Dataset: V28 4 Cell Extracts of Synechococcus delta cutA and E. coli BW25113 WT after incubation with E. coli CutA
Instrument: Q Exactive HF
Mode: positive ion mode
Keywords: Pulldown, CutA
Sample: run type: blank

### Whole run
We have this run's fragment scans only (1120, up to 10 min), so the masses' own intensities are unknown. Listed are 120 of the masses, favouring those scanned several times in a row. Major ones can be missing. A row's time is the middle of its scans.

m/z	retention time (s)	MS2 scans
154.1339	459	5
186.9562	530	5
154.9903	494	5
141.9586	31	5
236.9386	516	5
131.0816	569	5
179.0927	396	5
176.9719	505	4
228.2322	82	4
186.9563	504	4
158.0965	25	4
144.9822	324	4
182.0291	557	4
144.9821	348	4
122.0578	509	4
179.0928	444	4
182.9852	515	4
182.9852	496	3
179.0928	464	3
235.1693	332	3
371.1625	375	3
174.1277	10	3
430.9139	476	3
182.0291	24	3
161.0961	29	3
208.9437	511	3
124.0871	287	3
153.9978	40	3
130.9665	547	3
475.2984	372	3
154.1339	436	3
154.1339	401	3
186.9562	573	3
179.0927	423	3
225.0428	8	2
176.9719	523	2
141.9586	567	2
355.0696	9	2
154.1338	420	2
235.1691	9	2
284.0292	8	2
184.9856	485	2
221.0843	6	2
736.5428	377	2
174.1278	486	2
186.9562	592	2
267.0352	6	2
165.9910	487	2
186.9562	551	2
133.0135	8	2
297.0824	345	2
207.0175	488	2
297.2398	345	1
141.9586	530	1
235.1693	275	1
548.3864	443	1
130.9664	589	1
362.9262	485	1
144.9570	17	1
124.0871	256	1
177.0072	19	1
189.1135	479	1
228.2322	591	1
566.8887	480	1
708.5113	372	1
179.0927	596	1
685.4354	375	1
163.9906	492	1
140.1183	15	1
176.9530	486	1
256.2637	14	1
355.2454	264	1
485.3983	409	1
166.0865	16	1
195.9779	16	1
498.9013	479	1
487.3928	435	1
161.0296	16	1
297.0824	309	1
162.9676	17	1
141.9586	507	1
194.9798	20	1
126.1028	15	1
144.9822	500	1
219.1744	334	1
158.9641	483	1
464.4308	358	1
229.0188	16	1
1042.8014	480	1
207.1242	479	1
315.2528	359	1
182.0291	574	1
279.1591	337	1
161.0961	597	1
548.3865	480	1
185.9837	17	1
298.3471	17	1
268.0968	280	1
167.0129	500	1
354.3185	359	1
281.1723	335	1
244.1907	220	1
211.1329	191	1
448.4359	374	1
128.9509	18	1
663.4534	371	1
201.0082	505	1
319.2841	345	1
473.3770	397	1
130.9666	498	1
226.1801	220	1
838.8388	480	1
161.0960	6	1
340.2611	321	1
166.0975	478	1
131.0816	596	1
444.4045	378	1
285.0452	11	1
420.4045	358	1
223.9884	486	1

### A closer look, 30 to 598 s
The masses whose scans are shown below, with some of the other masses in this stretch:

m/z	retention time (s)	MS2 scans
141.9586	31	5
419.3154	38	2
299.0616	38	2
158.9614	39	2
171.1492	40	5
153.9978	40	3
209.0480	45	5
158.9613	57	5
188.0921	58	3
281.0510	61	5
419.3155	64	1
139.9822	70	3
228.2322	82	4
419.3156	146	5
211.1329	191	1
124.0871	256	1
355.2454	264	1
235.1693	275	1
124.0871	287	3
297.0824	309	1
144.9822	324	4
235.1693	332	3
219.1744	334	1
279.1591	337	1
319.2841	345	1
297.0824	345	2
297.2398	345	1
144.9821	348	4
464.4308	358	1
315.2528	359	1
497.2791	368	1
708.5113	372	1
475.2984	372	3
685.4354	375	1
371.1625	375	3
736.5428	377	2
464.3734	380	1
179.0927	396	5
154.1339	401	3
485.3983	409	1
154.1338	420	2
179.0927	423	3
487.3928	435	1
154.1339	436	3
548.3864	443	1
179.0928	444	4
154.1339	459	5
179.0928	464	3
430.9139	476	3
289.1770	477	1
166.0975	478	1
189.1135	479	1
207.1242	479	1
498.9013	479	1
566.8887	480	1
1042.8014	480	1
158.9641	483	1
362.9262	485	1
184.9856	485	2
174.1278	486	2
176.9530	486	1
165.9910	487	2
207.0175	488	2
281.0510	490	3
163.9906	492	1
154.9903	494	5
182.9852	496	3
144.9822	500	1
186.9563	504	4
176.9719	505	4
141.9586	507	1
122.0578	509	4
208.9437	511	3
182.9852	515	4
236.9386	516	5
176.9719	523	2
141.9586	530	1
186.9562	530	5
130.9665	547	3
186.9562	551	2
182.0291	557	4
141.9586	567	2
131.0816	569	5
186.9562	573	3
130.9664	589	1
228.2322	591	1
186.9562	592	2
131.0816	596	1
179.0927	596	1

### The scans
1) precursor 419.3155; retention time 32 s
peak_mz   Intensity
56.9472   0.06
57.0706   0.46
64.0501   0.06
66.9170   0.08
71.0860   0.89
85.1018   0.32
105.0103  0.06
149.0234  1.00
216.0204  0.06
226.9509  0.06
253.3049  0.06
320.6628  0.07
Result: Ion C26H43O4+, likely [M+H]+ of C26H42O4; structure open. Class: Benzene and substituted derivatives.
Annotated peaks:
- 57.0706 C4H9+
- 71.0860 C5H11+
- 85.1018 C6H13+
- 149.0234 C8H5O3+

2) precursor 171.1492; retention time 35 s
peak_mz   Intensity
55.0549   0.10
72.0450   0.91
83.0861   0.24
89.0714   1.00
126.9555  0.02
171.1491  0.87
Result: Ion C9H19N2O+, likely [M+H]+ of C9H18N2O; structure open.
Annotated peaks:
- 55.0549 C4H7+
- 72.0450 C3H6NO+ (loss of C6H13N)
- 83.0861 C6H11+ (loss of C3H8N2O)
- 89.0714 C3H9N2O+ (loss of C6H10)
- 171.1491 precursor
Chance of each structure for C9H18N2O [M+H]+:
- 0.28 3-Cyclohexyl-1,1-dimethylurea, CN(C)C(=O)NC1CCCCC1
- 0.72 other

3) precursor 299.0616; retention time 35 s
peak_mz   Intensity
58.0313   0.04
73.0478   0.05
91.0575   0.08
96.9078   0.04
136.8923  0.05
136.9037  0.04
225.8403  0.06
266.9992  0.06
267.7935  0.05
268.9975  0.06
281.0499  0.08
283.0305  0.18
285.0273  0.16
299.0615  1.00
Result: Likely metal adduct ion.

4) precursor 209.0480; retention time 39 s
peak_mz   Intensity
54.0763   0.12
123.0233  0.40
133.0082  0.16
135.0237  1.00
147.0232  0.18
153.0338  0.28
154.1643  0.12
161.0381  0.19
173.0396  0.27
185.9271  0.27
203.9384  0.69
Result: Likely calcium adduct ion: CaC9H13O3+.

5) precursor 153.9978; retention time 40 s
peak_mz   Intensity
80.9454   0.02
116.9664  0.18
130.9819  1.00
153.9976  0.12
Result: Likely inorganic or metal-containing ion.

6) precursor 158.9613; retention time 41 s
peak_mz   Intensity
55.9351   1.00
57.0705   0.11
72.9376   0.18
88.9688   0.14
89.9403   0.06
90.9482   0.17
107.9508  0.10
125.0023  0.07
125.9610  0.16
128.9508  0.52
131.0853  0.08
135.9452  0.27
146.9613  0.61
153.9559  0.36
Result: Likely salt cluster ion.

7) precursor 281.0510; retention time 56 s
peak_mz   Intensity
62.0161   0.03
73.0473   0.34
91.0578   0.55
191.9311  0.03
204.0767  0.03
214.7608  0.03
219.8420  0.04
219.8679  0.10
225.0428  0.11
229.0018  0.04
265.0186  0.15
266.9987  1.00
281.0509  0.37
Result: Likely siloxane background ion.

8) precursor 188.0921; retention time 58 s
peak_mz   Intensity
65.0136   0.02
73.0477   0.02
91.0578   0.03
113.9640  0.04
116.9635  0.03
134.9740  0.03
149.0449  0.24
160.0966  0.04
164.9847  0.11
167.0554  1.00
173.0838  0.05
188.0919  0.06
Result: Likely siloxane background ion.

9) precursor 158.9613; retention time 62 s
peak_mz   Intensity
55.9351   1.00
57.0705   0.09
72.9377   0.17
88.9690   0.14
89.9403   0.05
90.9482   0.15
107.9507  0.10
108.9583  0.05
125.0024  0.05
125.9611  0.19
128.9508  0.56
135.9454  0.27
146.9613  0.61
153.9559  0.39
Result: Likely salt cluster ion.

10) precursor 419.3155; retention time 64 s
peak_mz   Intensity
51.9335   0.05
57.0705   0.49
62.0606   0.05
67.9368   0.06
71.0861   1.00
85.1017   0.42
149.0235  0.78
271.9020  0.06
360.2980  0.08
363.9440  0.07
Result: Ion C26H43O4+, likely [M+H]+ of C26H42O4; structure open. Class: Benzene and substituted derivatives.
Annotated peaks:
- 57.0705 C4H9+
- 71.0861 C5H11+
- 85.1017 C6H13+
- 149.0235 C8H5O3+

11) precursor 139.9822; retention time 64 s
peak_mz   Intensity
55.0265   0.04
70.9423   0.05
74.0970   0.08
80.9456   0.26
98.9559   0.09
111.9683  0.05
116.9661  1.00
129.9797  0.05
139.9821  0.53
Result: Likely inorganic or metal-containing ion.

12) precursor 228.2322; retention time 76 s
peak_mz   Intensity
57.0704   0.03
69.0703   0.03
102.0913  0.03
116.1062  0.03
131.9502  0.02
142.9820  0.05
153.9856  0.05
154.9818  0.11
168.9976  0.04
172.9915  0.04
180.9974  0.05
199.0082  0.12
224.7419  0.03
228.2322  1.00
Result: Best ion formula, uncertain: C14H30NO+. The call may need more than this one scan.

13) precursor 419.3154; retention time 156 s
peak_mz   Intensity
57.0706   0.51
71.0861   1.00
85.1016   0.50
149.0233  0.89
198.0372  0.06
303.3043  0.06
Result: Ion C26H43O4+, likely [M+H]+ of C26H42O4; structure open. Class: Benzene and substituted derivatives.
Annotated peaks:
- 57.0706 C4H9+
- 71.0861 C5H11+
- 85.1016 C6H13+
- 149.0233 C8H5O3+
- 303.3043 C22H39+

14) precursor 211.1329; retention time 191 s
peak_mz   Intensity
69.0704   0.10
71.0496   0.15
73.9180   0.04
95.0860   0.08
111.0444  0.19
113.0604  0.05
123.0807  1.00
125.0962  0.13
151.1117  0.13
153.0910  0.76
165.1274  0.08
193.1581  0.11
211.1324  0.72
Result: Ion formula C12H19O3+; adduct and structure open.
Annotated peaks:
- 69.0704 C5H9+
- 71.0496 C4H7O+
- 95.0860 C7H11+
- 111.0444 C6H7O2+
- 113.0604 C6H9O2+ (loss of C6H10O)
- 123.0807 C8H11O+ (loss of C4H8O2)
- 125.0962 C8H13O+ (loss of C4H6O2)
- 151.1117 C10H15O+ (loss of C2H4O2)
- 153.0910 C9H13O2+ (loss of C3H6O)
- 165.1274 C11H17O+ (loss of CH2O2)
- 211.1324 precursor

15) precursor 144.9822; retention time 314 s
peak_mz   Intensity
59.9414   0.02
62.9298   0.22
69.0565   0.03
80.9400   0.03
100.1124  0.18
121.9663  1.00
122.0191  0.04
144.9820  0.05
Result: Likely inorganic or metal-containing ion.

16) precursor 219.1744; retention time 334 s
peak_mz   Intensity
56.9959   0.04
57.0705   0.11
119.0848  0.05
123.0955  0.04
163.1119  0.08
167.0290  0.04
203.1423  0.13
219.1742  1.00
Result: Ion formula C15H23O+; adduct and structure open.
Annotated peaks:
- 57.0705 C4H9+
- 119.0848 C9H11+
- 163.1119 C11H15O+ (loss of C4H8)
- 203.1423 C14H19O+ (loss of CH4)
- 219.1742 precursor
Chance of each structure:
- 0.07 C=C1C=C(C(C)(C)C)C(=O)C(C(C)(C)C)=C1 as [M+H]+
- 0.07 3,5-Di-tert-butyl-4-hydroxybenzyl alcohol, CC(C)(C)c1cc(CO)cc(C(C)(C)C)c1O as [M+H-H2O]+
- 0.07 3,5-Di-tert-butylbenzaldehyde, CC(C)(C)c1cc(C=O)cc(C(C)(C)C)c1 as [M+H]+
- 0.79 other

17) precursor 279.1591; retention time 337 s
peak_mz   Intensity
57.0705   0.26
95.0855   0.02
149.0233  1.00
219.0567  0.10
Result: Likely Dibutyl phthalate, CCCCOC(=O)c1ccccc1C(=O)OCCCC or a close isomer (C16H22O4, [M+H]+). Class: Benzene and substituted derivatives.
Annotated peaks:
- 57.0705 C4H9+
- 149.0233 C8H5O3+

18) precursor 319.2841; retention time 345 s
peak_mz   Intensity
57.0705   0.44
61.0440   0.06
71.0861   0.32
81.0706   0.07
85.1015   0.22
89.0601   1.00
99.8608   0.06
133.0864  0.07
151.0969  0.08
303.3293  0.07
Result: [M+H]+, C18H38O4, CCCCCCCCCCCCOCCOCCOCCO, Triethylene Glycol Monododecyl Ether [level 2] The spectrum does not place double bonds or branches.
Annotated peaks:
- 57.0705 C4H9+
- 71.0861 C5H11+
- 85.1015 C6H13+
- 151.0969 C6H15O4+

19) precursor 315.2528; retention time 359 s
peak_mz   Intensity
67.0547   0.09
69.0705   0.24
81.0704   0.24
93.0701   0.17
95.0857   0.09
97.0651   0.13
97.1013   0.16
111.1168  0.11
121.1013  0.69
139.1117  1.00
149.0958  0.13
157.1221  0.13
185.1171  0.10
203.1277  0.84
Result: Level 2: Dibutyl sebacate | C18H34O4 | [M+H]+ | CCCCOC(=O)CCCCCCCCC(=O)OCCCC. (Lipids and lipid-like molecules > Fatty Acyls).
Annotated peaks:
- 67.0547 C5H7+
- 69.0705 C5H9+
- 81.0704 C6H9+
- 93.0701 C7H9+
- 95.0857 C7H11+
- 97.0651 C6H9O+
- 97.1013 C7H13+
- 111.1168 C8H15+
- 121.1013 C9H13+
- 139.1117 C9H15O+
- 149.0958 C10H13O+
- 157.1221 C9H17O2+
- 185.1171 C10H17O3+
- 203.1277 C10H19O4+

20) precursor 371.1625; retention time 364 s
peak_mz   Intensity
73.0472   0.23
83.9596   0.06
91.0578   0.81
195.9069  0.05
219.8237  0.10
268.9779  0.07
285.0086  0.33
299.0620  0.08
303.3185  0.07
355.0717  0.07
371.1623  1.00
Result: Likely siloxane background ion.

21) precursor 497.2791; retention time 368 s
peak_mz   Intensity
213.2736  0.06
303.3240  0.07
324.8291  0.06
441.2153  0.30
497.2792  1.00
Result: Ion formula C28H43NaO4P+; adduct and structure open. Another ion of the same compound would help confirm this.

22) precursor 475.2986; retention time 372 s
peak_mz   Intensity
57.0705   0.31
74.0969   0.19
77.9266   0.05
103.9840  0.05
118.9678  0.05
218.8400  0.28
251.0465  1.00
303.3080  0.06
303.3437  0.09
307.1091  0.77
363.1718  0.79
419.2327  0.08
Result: [M+H]+ of C28H43O4P; best candidate, uncertain: bis(2,4-ditert-butylphenyl) hydrogen phosphate, CC(C)(C)c1ccc(OP(=O)(O)Oc2ccc(C(C)(C)C)cc2C(C)(C)C)c(C(C)(C)C)c1. Class: Organic phosphoric acids and derivatives.
Annotated peaks:
- 57.0705 C4H9+
- 251.0465 C12H12O4P+
- 307.1091 C16H20O4P+
- 363.1718 C20H28O4P+
Chance of each structure for C28H43O4P [M+H]+:
- 0.56 bis(2,4-ditert-butylphenyl) hydrogen phosphate, CC(C)(C)c1ccc(OP(=O)(O)Oc2ccc(C(C)(C)C)cc2C(C)(C)C)c(C(C)(C)C)c1
- 0.44 other

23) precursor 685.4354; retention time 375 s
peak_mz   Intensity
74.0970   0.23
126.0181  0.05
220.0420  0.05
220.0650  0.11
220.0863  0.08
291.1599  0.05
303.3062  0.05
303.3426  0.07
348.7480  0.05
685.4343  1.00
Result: Best ion formula, uncertain: C42H63NaO4P+. Another ion of the same compound would help confirm this.

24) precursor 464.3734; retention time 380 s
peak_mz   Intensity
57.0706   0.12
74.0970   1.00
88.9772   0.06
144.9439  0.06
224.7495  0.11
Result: Ion formula C28H50NO4+; adduct and structure open.
Annotated peaks:
- 57.0706 C4H9+
- 74.0970 C4H12N+

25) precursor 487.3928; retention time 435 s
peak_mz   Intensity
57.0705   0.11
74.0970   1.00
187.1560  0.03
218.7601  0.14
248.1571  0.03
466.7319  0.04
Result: Fragments with one fitting formula: 74.0970 C4H12N+. Ranked ion formulas (unconfirmed): C27H55N2O3S+, score 0.17.

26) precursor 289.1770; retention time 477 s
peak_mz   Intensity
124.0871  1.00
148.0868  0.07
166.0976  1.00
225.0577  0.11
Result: Ion C14H21N6O+, likely [M+H]+ of C14H20N6O; structure open.
Annotated peaks:
- 124.0871 C6H10N3+
- 148.0868 C8H10N3+
- 166.0976 C8H12N3O+

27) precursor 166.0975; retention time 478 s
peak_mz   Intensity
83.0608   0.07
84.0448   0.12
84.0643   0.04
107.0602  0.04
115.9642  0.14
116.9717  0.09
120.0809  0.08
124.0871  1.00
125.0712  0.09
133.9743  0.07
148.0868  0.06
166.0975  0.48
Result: Ion formula C8H12N3O+; adduct and structure open. Class: Organonitrogen compounds.
Annotated peaks:
- 83.0608 C4H7N2+ (loss of C4H5NO)
- 84.0448 C4H6NO+ (loss of C4H6N2)
- 107.0602 C6H7N2+ (loss of C2H5NO)
- 124.0871 C6H10N3+ (loss of C2H2O)
- 125.0712 C6H9N2O+ (loss of C2H3N)
- 148.0868 C8H10N3+ (loss of H2O)
- 166.0975 precursor

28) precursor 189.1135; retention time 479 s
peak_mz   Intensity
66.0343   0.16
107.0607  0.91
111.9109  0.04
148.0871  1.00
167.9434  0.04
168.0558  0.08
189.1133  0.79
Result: Ion formula C10H13N4+; adduct and structure open.
Annotated peaks:
- 66.0343 C4H4N+
- 107.0607 C6H7N2+ (loss of C4H6N2)
- 148.0871 C8H10N3+ (loss of C2H3N)
- 189.1133 precursor

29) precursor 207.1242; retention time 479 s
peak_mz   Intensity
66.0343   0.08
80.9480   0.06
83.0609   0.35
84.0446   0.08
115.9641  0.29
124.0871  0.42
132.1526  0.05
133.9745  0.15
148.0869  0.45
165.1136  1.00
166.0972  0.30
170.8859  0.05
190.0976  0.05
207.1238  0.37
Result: Ion formula C10H15N4O+; adduct and structure open.
Annotated peaks:
- 66.0343 C4H4N+
- 83.0609 C4H7N2+
- 84.0446 C4H6NO+
- 124.0871 C6H10N3+ (loss of C4H5NO)
- 148.0869 C8H10N3+ (loss of C2H5NO)
- 165.1136 C8H13N4+ (loss of C2H2O)
- 166.0972 C8H12N3O+ (loss of C2H3N)
- 190.0976 C10H12N3O+ (loss of NH3)
- 207.1238 precursor

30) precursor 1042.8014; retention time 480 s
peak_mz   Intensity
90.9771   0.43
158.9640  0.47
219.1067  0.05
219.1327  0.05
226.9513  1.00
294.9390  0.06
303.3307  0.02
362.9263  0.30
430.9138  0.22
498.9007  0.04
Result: Likely salt cluster ion.

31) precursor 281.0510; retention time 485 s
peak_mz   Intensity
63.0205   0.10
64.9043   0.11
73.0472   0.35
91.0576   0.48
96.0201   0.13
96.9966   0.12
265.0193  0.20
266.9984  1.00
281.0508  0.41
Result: Likely siloxane background ion.

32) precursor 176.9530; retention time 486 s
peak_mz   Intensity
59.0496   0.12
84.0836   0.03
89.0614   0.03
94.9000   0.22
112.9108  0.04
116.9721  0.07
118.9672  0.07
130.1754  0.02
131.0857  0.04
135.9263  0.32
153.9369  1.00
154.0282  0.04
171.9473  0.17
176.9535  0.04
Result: Likely inorganic or metal-containing ion.

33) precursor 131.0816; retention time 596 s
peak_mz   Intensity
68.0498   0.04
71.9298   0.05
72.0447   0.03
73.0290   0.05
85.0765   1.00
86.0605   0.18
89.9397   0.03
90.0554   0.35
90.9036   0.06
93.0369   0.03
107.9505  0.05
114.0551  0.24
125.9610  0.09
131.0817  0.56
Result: Ion formula C5H11N2O2+; adduct and structure open. Class: Carboxylic acids and derivatives.
Annotated peaks:
- 73.0290 C3H5O2+ (loss of C2H6N2)
- 85.0765 C4H9N2+ (loss of CH2O2)
- 86.0605 C4H8NO+ (loss of CH3NO)
- 90.0554 C3H8NO2+ (loss of C2H3N)
- 114.0551 C5H8NO2+ (loss of NH3)
- 131.0817 precursor

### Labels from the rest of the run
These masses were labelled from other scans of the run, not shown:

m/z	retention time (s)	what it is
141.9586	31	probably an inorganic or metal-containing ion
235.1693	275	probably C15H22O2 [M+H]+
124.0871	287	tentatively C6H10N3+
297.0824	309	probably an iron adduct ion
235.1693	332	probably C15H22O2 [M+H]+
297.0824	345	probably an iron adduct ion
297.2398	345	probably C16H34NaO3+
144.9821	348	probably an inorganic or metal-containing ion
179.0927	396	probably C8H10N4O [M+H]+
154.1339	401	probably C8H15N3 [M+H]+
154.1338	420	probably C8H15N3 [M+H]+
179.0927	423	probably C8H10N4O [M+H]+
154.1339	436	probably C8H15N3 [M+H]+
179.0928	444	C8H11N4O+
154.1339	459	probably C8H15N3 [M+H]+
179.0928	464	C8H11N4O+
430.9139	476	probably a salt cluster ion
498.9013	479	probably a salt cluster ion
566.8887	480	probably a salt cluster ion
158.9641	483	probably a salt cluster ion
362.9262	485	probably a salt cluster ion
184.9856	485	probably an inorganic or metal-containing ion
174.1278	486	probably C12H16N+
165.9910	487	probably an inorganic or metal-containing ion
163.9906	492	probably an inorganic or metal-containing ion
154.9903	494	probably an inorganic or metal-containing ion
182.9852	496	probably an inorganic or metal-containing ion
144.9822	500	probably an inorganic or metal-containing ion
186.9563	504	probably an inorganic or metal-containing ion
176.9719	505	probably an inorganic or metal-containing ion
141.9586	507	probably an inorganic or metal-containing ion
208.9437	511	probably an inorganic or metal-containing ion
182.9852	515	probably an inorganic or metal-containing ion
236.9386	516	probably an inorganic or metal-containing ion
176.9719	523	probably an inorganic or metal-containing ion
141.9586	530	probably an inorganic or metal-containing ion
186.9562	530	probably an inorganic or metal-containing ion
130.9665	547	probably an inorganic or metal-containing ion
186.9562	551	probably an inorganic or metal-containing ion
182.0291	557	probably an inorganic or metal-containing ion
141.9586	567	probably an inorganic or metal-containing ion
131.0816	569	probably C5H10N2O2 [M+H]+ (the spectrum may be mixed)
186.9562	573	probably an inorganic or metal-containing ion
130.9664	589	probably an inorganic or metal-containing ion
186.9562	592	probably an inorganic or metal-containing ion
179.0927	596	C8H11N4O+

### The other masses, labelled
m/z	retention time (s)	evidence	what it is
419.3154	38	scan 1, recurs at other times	probably C26H42O4 [M+H]+ (perhaps background, or a peak's tail)
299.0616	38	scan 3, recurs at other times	probably a metal adduct ion (perhaps background, or a peak's tail)
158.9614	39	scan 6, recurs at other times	probably a salt cluster ion (perhaps background, or a peak's tail)
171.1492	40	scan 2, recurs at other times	probably C9H18N2O [M+H]+ (perhaps background, or a peak's tail)
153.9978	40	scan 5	probably an inorganic or metal-containing ion
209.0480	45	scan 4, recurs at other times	probably a calcium adduct ion (perhaps background, or a peak's tail)
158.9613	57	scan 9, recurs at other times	probably a salt cluster ion (perhaps background, or a peak's tail)
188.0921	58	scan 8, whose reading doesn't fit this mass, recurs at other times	no label (perhaps background, or a peak's tail)
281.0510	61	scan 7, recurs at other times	probably a siloxane background ion (perhaps background, or a peak's tail)
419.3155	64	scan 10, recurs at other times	probably C26H42O4 [M+H]+ (perhaps background, or a peak's tail)
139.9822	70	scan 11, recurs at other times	probably an inorganic or metal-containing ion (perhaps background, or a peak's tail)
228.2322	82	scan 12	tentatively C14H30NO+
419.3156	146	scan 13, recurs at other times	probably C26H42O4 [M+H]+ (perhaps background, or a peak's tail)
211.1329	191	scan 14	C12H19O3+
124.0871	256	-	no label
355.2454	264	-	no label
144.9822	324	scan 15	probably an inorganic or metal-containing ion
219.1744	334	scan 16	C15H23O+
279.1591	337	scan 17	likely Dibutyl phthalate or an isomer, C16H22O4 [M+H]+, usually a lab contaminant
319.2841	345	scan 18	putatively Triethylene Glycol Monododecyl Ether or an isomer, C18H38O4 [M+H]+, usually a lab contaminant
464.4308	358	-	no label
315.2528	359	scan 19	putatively Dibutyl sebacate, C18H34O4 [M+H]+, usually a lab contaminant
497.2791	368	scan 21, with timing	probably [M+Na]+ of the molecule that gives 475.2984 (C28H43O4P), usually a lab contaminant
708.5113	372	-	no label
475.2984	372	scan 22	tentatively bis(2,4-ditert-butylphenyl) hydrogen phosphate, C28H43O4P [M+H]+, usually a lab contaminant
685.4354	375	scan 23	tentatively C42H63NaO4P+
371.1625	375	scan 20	probably a siloxane background ion
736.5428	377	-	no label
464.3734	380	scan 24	C28H50NO4+
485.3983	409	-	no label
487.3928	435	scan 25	no label
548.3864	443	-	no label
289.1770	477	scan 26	probably C14H20N6O [M+H]+
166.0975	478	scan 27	C8H12N3O+
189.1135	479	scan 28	C10H13N4+
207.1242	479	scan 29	C10H15N4O+
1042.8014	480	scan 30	probably a salt cluster ion
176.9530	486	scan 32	probably an inorganic or metal-containing ion
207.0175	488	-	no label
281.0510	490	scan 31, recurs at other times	probably a siloxane background ion (perhaps background, or a peak's tail)
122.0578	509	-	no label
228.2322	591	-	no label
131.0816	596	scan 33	C5H11N2O2+

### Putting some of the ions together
- At 372 s, 2 masses probably come from one molecule, tentatively bis(2,4-ditert-butylphenyl) hydrogen phosphate (C28H43O4P), usually a lab contaminant: 475.2984 [M+H]+ and 497.2791 [M+Na]+.